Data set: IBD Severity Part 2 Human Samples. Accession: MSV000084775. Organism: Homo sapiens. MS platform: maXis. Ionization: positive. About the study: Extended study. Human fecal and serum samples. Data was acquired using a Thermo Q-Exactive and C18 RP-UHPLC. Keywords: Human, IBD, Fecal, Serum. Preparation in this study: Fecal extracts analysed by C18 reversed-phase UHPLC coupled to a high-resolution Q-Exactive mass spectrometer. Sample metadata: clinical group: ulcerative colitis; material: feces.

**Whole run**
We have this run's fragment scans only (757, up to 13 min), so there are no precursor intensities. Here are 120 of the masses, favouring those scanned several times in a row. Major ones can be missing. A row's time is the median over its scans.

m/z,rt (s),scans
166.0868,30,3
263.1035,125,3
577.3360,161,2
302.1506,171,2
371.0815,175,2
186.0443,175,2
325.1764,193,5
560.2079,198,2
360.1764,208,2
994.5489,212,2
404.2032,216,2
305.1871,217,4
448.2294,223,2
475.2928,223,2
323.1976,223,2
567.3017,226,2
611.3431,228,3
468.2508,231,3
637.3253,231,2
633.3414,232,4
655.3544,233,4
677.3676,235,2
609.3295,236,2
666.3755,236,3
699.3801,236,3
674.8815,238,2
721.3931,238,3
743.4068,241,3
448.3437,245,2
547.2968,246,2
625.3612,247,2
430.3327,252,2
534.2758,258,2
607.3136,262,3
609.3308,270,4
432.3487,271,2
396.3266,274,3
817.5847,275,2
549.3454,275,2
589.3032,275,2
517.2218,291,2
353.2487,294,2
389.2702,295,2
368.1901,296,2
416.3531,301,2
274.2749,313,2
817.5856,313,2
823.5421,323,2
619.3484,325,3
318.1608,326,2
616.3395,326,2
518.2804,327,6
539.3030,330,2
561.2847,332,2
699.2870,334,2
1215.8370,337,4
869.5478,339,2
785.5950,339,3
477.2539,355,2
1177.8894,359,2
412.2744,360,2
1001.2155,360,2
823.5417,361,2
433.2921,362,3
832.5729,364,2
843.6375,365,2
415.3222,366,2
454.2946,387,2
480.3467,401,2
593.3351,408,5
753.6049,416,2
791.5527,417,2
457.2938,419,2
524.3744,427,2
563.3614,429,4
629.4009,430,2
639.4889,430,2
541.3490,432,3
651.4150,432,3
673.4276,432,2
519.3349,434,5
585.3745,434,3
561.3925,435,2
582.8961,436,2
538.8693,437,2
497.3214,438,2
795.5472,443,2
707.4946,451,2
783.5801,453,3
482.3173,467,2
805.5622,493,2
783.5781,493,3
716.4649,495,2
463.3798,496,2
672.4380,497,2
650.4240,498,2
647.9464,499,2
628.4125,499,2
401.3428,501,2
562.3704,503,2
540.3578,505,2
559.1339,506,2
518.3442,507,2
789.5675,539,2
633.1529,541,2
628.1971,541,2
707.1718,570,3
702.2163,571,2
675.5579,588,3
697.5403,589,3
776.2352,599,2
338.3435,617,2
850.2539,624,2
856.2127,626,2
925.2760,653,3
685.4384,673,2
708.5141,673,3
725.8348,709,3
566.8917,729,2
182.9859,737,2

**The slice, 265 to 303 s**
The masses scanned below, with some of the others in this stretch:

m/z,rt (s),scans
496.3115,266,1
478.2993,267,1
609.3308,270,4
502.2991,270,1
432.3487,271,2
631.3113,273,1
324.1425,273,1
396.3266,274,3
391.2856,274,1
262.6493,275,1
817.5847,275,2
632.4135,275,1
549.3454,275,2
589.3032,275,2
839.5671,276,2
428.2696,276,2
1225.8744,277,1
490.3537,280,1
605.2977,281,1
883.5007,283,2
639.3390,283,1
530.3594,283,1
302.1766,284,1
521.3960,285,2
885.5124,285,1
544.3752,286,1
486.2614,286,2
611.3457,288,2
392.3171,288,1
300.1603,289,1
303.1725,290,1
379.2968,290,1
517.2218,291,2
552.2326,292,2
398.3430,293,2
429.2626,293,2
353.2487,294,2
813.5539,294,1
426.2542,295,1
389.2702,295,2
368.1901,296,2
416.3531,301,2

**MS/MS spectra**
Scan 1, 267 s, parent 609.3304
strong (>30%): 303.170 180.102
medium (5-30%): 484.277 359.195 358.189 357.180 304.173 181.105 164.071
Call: Likely formula C33H44N4O7 ([M+H]+, ion C33H45N4O7+). (p = 0.83). Likely class: Tetrapyrroles and derivatives.
Assigned peaks:
164.071 C9H10NO2+
180.102 C10H14NO2+
303.170 C17H23N2O3+
357.180 C20H25N2O4+
358.189 C20H26N2O4+•
359.195 C20H27N2O4+

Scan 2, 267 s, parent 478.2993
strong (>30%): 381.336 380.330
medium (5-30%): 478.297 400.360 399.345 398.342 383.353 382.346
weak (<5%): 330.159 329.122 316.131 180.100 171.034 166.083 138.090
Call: Tentative composition C27H44NO4S+. (p = 0.63). Likely class: Steroids and steroid derivatives.
Assigned peaks:
138.090 C8H12NO+
380.330 C27H42N+ (H2O4S lost)
382.346 C27H44N+ (O4S lost)
398.342 C27H44NO+ (SO3 lost)
478.297 precursor

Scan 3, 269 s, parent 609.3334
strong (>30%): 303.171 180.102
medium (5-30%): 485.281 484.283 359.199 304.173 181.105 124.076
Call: Likely formula C33H44N4O7 ([M+H]+, ion C33H45N4O7+). (p = 0.85). Likely class: Tetrapyrroles and derivatives.
Assigned peaks:
124.076 C7H10NO+
180.102 C10H14NO2+
303.171 C17H23N2O3+
485.281 C31H37N2O3+ (C2H8N2O4 lost)

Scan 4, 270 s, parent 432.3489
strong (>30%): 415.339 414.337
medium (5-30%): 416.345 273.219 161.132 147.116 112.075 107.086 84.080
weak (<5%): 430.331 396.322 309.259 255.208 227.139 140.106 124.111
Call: Ion formula C27H46NO3+; adduct and structure open. This scan alone may not settle the call. (p = 0.93).
Assigned peaks:
84.080 C5H10N+
107.086 C8H11+
112.075 C6H10NO+
124.111 C8H14N+
140.106 C8H14NO+
147.116 C11H15+
161.132 C12H17+
414.337 C27H44NO2+ (H2O lost)

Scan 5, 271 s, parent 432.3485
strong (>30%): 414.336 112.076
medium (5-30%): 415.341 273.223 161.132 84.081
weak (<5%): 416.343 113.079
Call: [M+H]+ of C27H45NO3; a weak lead is CC1CNC2C(C)C3C(CC4C5CCC6CC(O)CCC6(C)C5CCC43C)OC2(O)C1 or something close to it. (p = 0.51). Likely class: Steroids and steroid derivatives.
Assigned peaks:
84.081 C5H10N+
112.076 C6H10NO+
161.132 C12H17+
414.336 C27H44NO2+ (H2O lost)
Structure candidates for C27H45NO3 [M+H]+, most likely first:
CC1CNC2C(C)C3C(CC4C5CCC6CC(O)CCC6(C)C5CCC43C)OC2(O)C1: 35%
CC1CNC2(CC1O)OC1CC3C4CCC5CC(O)CCC5(C)C4CCC3(C)C1C2C: 6%
Peimine, CC1CCC2N(C1)CC1C3CC4C(CC(O)C5CC(O)CCC54C)C3CCC1C2(C)O: 3%
not listed: 56%

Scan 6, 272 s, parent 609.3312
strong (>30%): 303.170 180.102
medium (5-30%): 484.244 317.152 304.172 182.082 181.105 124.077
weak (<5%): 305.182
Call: Likely formula C33H44N4O7 ([M+H]+, ion C33H45N4O7+). (p = 0.86). Likely class: Tetrapyrroles and derivatives.
Assigned peaks:
180.102 C10H14NO2+
182.082 C9H12NO3+
303.170 C17H23N2O3+
305.182 C12H25N4O5+
484.244 C26H34N3O6+ (C7H11NO lost)

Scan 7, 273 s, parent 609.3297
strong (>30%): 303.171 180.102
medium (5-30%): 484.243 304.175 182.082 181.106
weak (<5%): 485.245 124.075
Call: Likely formula C33H44N4O7 ([M+H]+, ion C33H45N4O7+). (p = 0.87). Likely class: Tetrapyrroles and derivatives.
Assigned peaks:
124.075 C7H10NO+
180.102 C10H14NO2+
303.171 C17H23N2O3+
484.243 C26H34N3O6+ (C7H11NO lost)

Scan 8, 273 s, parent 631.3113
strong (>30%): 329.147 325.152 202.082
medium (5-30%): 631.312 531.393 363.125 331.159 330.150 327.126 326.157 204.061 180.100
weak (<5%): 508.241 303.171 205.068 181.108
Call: Elutes with scan 1, and together they fit one molecule, C33H44N4O7, as [M+H]+ there and [M+Na]+ here. So this ion is probably C33H44N4NaO7+.
Assigned peaks:
180.100 C8H15NNaO2+
181.108 C8H13N4O+
202.082 C7H12N3O4+
204.061 C6H10N3O5+
205.068 C6H14NaO6+
325.152 C17H22N2NaO3+
329.147 C16H22N2NaO4+
331.159 C11H24N4NaO6+
508.241 C26H35N3NaO6+ (C7H9NO lost)
631.312 precursor

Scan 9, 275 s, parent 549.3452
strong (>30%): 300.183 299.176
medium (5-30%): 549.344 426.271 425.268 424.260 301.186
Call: Likely formula C32H44N4O4 ([M+H]+, ion C32H45N4O4+). (p = 0.88). Likely class: Tetrapyrroles and derivatives. This scan alone may not settle the call.
Assigned peaks:
299.176 C18H23N2O2+
300.183 C18H24N2O2+•
424.260 C25H34N3O3+ (C7H11NO lost)
425.268 C27H37O4+ (C5H8N4 lost)
549.344 precursor

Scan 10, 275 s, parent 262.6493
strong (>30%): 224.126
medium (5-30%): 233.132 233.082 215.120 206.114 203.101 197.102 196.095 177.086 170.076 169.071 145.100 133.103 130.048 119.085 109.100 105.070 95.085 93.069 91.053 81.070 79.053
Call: No annotation.

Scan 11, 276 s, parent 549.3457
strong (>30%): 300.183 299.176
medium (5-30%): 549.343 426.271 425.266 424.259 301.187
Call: Likely formula C32H44N4O4 ([M+H]+, ion C32H45N4O4+). (p = 0.86). Likely class: Tetrapyrroles and derivatives. This scan alone may not settle the call.
Assigned peaks:
299.176 C18H23N2O2+
300.183 C18H24N2O2+•
424.259 C25H34N3O3+ (C7H11NO lost)
425.266 C25H35N3O3+•
549.343 precursor

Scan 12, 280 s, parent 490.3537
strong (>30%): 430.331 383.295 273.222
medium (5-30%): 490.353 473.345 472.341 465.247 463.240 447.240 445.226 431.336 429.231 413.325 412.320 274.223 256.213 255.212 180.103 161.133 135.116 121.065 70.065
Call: Likely formula C29H47NO5 ([M+H]+, ion C29H48NO5+). (p = 0.90). Likely class: Steroids and steroid derivatives.
Assigned peaks:
70.065 C4H8N+
121.065 C8H9O+
135.116 C10H15+
161.133 C12H17+
180.103 C10H14NO2+
273.222 C19H29O+
383.295 C26H39O2+ (C3H9NO3 lost)
412.320 C27H42NO2+ (C2H6O3 lost)
430.331 C27H44NO3+ (C2H4O2 lost)
472.341 C29H46NO4+ (H2O lost)
490.353 precursor
Structure candidates for C29H47NO5 [M+H]+, most likely first:
CC(=O)OC1CC(CO)CNC12OC1CC3C4CCC5CC(O)CCC5(C)C4CCC3(C)C1C2C (in silico): 15%
CC(=O)OC1CCC2(C)C(CCC3C2CCC2(C)C3CC3OC4(NCC(CO)CC4O)C(C)C32)C1 (in silico): 3%
not listed: 82%

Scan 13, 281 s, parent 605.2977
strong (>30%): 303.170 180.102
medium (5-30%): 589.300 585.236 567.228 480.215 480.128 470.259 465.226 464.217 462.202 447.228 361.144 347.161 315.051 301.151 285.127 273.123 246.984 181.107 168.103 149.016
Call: Likely formula C33H40N4O7 ([M+H]+, ion C33H41N4O7+). (p = 0.88). Likely class: Tetrapyrroles and derivatives. This scan alone may not settle the call.
Assigned peaks:
180.102 C10H14NO2+
273.123 C15H17N2O3+
285.127 C21H17O+
301.151 C12H21N4O5+
303.170 C17H23N2O3+
347.161 C18H23N2O5+
361.144 C23H21O4+
447.228 C27H31N2O4+ (C6H10N2O3 lost)
462.202 C26H28N3O5+ (C7H13NO2 lost)
464.217 C26H30N3O5+ (C7H11NO2 lost)
480.215 C31H30NO4+

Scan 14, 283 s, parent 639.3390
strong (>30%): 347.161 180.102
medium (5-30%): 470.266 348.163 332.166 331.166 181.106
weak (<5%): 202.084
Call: Likely formula C34H46N4O8 ([M+H]+, ion C34H47N4O8+). (p = 0.74).
Assigned peaks:
180.102 C10H14NO2+
331.166 C18H23N2O4+
347.161 C18H23N2O5+

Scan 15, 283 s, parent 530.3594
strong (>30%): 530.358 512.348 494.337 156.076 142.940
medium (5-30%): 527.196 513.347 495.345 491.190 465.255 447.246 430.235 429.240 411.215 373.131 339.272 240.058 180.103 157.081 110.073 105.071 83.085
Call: [M+H]+ of C30H47N3O5; a weak lead is His-DCA, CC(CCC(=O)NC(Cc1cnc[nH]1)C(=O)O)C1CCC2C3CCC4CC(O)CCC4(C)C3CC(O)C12C or something close to it. (p = 0.69). Likely class: Steroids and steroid derivatives.
Assigned peaks:
83.085 C6H11+
105.071 C8H9+
156.076 C6H10N3O2+
430.235 C23H32N3O5+ (C7H16 lost)
494.337 C30H44N3O3+ (2 H2O lost)
495.345 C30H45N3O3+•
512.348 C30H46N3O4+ (H2O lost)
530.358 precursor

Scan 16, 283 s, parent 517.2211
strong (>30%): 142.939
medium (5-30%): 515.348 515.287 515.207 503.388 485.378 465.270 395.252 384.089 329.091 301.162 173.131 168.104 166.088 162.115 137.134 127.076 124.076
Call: Fragments with one fitting formula: 127.076 C7H11O2+, 124.076 C7H10NO+.

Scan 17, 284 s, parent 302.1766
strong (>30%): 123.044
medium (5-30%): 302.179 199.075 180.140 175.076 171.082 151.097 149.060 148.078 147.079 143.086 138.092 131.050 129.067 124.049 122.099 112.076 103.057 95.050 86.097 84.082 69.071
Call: Fragments with one fitting formula: 123.044 C7H7O2+, 86.097 C5H12N+. Formula candidates: C18H24NO3+, score 0.45.

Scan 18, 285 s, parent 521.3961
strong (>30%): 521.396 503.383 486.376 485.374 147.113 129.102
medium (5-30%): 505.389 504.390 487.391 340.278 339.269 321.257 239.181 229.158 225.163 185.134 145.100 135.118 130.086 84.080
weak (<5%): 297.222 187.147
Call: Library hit: Lys-DCA; C30H52N2O5; [M+H]+; N(C(=O)CCC(C)C1CCC2C3CCC4CC(O)CCC4(C)C3CC(O)C12C)C(CCCCN)C(=O)O. Alternative with the same formula: Lys-HDCA (CC(CCC(=O)NC(CCCCN)C(=O)O)C1CCC2C3CC(O)C4CC(O)CCC4(C)C3CCC12C).
Assigned peaks:
84.080 C5H10N+
129.102 C6H13N2O+
130.086 C6H12NO2+
147.113 C6H15N2O2+
229.158 C16H21O+
485.374 C30H49N2O3+ (2 H2O lost)
503.383 C30H51N2O4+ (H2O lost)
504.390 C30H52N2O4+•
521.396 precursor

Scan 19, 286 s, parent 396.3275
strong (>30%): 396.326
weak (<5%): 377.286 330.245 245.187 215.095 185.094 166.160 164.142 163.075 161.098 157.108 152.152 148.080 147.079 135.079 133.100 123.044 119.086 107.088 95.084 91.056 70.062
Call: Fragments with one fitting formula: 157.108 C6H13N4O+, 123.044 C7H7O2+, 119.086 C9H11+.

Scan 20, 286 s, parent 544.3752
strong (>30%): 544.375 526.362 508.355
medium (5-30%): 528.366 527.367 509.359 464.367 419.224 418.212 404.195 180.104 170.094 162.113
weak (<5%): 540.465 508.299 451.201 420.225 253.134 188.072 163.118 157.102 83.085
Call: Likely formula C31H49N3O5 ([M+H]+, ion C31H50N3O5+). (p = 0.95). Likely class: Steroids and steroid derivatives.
Assigned peaks:
83.085 C6H11+
157.102 C12H13+
162.113 C7H16NO3+
253.134 C16H17N2O+
508.355 C31H46N3O3+ (2 H2O lost)
526.362 C31H48N3O4+ (H2O lost)
544.375 precursor
Structure candidates for C31H49N3O5 [M+H]+, most likely first:
CC(CCC(=O)O)C1CCC2C3C(O)CC4CC(NC(Cc5cncn5C)C(=O)O)CCC4(C)C3CCC12C: 19%
CC(CCC(=O)NC(Cc1cncn1C)C(=O)O)C1CCC2C3CCC4CC(O)CCC4(C)C3CC(O)C12C (in silico): 10%
CC(CCC(=O)NC(Cc1cncn1C)C(=O)O)C1CCC2C3C(O)CC4CC(O)CCC4(C)C3CCC12C (in silico): 7%
not listed: 64%

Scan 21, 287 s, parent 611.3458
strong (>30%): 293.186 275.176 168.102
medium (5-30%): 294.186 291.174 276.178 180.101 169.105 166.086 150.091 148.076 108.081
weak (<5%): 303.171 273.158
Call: Likely formula C33H46N4O7 ([M+H]+, ion C33H47N4O7+). (p = 0.79). Likely class: Tetrapyrroles and derivatives. This scan alone may not settle the call.
Assigned peaks:
108.081 C7H10N+
148.076 C9H10NO+
150.091 C9H12NO+
166.086 C9H12NO2+
168.102 C9H14NO2+
180.101 C10H14NO2+
275.176 C16H23N2O2+
291.174 C21H23O+
293.186 C16H25N2O3+
294.186 C20H24NO+
303.171 C17H23N2O3+

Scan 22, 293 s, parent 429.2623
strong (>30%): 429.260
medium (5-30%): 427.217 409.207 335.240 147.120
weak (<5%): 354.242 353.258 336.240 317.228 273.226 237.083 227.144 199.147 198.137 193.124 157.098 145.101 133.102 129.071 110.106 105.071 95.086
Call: Tentative composition C24H38NaO5+.

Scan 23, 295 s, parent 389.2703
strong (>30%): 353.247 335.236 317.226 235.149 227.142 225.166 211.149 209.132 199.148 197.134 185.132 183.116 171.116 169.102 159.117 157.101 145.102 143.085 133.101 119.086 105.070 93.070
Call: [M+H-H2O]+ of C24H38O5, probably 7-Ketodeoxycholic acid, CC(CCC(=O)O)C1CCC2C3C(=O)CC4CC(O)CCC4(C)C3CC(O)C12C. (p = 0.72). Likely class: Steroids and steroid derivatives.
Assigned peaks:
93.070 C7H9+
105.070 C8H9+
119.086 C9H11+
133.101 C10H13+
143.085 C11H11+
145.102 C11H13+
157.101 C12H13+
159.117 C12H15+
169.102 C13H13+
171.116 C13H15+
185.132 C14H17+
199.148 C15H19+ (C9H18O4 lost)
209.132 C16H17+
211.149 C16H19+ (C8H18O4 lost)
227.142 C16H19O+ (C8H18O3 lost)
317.226 C24H29+
353.247 C24H33O2+ (2 H2O lost)
Structure candidates, most likely first:
7-Ketodeoxycholic acid, CC(CCC(=O)O)C1CCC2C3C(=O)CC4CC(O)CCC4(C)C3CC(O)C12C as [M+H-H2O]+: 72%
9(11),(5beta)-Cholenic acid-3alpha-ol-12-one, CC(CCC(=O)O)C1CCC2C3CCC4CC(O)CCC4(C)C3=CC(=O)C12C as [M+H]+: 4%
not listed: 24%

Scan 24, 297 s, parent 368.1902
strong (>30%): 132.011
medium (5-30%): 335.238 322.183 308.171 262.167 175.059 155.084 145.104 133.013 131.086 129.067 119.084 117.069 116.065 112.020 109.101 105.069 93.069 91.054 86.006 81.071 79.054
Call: Tentative composition C19H30NO4S+. (p = 0.76).
Assigned peaks:
79.054 C6H7+
81.071 C6H9+
86.006 C3H4NS+
91.054 C7H7+
93.069 C7H9+
105.069 C8H9+
109.101 C8H13+
131.086 C10H11+
132.011 C4H6NO2S+
145.104 C8H17S+
322.183 C18H28NO2S+ (CH2O2 lost)

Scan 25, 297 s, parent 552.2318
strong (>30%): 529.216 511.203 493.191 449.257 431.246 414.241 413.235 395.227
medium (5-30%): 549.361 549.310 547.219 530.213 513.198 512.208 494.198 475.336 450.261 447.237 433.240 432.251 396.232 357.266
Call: Not annotated.

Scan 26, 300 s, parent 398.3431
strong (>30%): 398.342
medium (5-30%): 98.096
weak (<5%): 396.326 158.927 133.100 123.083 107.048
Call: [M+H]+ of C27H43NO; a weak lead is Solanidine, CC1CCC2C(C)C3C(CC4C5CC=C6CC(O)CCC6(C)C5CCC43C)N2C1 or something close to it. (p = 0.53). Likely class: Steroids and steroid derivatives.
Assigned peaks:
98.096 C6H12N+
398.342 precursor
Structure candidates for C27H43NO [M+H]+, most likely first:
Solanidine, CC1CCC2C(C)C3C(CC4C5CC=C6CC(O)CCC6(C)C5CCC43C)N2C1: 44%
CC1CCC2C(C)C3CCC4C(CC5C4CCC4CC(=O)CCC45C)C3CN2C1 (in silico): 6%
CC1CCC2C(C)C3CCC4C5CC=C6CC(O)CCC6(C)C5CCC34CN2C1: 3%
not listed: 47%

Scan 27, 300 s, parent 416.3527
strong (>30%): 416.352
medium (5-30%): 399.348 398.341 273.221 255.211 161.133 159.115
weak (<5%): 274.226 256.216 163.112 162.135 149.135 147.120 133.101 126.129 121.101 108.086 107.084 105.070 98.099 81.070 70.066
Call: [M+H]+ of C27H45NO2, probably Tomatidine, CC1CCC2(NC1)OC1CC3C4CCC5CC(O)CCC5(C)C4CCC3(C)C1C2C. (p = 0.88). Likely class: Steroids and steroid derivatives.
Assigned peaks:
81.070 C6H9+
105.070 C8H9+
121.101 C9H13+
133.101 C10H13+
161.133 C12H17+
163.112 C11H15O+
255.211 C19H27+ (C8H19NO2 lost)
273.221 C19H29O+ (C8H17NO lost)
398.341 C27H44NO+ (H2O lost)
416.352 precursor
Structure candidates for C27H45NO2 [M+H]+, most likely first:
Tomatidine, CC1CCC2(NC1)OC1CC3C4CCC5CC(O)CCC5(C)C4CCC3(C)C1C2C: 88%
not listed: 12%

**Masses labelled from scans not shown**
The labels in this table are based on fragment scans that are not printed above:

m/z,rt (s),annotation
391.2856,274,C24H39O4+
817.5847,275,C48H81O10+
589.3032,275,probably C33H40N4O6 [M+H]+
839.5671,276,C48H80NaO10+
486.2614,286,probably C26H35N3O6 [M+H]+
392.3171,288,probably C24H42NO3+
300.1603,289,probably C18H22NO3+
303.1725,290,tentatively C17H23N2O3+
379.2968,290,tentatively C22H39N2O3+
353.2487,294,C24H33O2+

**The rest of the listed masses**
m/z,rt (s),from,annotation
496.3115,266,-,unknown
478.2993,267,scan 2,tentatively C27H44NO4S+
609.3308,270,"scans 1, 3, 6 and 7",probably C33H44N4O7 [M+H]+
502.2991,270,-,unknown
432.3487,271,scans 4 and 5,"tentatively CC1CNC2C(C)C3C(CC4C5CCC6CC(O)CCC6(C)C5CCC43C)OC2(O)C1 or an isomer, C27H45NO3 [M+H]+"
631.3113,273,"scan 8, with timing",probably [M+Na]+ of the molecule that gives 609.3308 (C33H44N4O7)
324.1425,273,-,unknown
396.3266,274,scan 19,unknown
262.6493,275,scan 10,unknown
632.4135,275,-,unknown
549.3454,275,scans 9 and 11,probably C32H44N4O4 [M+H]+
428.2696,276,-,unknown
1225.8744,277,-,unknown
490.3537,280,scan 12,probably C29H47NO5 [M+H]+
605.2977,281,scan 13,probably C33H40N4O7 [M+H]+
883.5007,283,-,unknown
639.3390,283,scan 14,probably C34H46N4O8 [M+H]+
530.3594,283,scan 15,"tentatively His-DCA or an isomer, C30H47N3O5 [M+H]+"
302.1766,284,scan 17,unknown
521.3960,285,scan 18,"putatively Lys-DCA or an isomer, C30H52N2O5 [M+H]+"
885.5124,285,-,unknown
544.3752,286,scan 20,probably C31H49N3O5 [M+H]+
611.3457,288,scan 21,probably C33H46N4O7 [M+H]+
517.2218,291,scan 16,unknown
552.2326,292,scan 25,unknown
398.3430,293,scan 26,"tentatively Solanidine or an isomer, C27H43NO [M+H]+"
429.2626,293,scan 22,tentatively C24H38NaO5+
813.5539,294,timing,probably [2M+H]+ of the molecule that gives 389.2702 (likely 7-Ketodeoxycholic acid)
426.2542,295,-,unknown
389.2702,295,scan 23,"likely 7-Ketodeoxycholic acid, C24H38O5 [M+H-H2O]+"
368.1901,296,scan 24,tentatively C19H30NO4S+
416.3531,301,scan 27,"likely Tomatidine, C27H45NO2 [M+H]+"

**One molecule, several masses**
- At 270 s, 2 masses probably come from one molecule, C33H44N4O7: 609.3308 [M+H]+ and 631.3113 [M+Na]+.
- At 295 s, 2 masses probably come from one molecule, likely 7-Ketodeoxycholic acid (C24H38O5): 389.2702 [M+H-H2O]+ and 813.5539 [2M+H]+.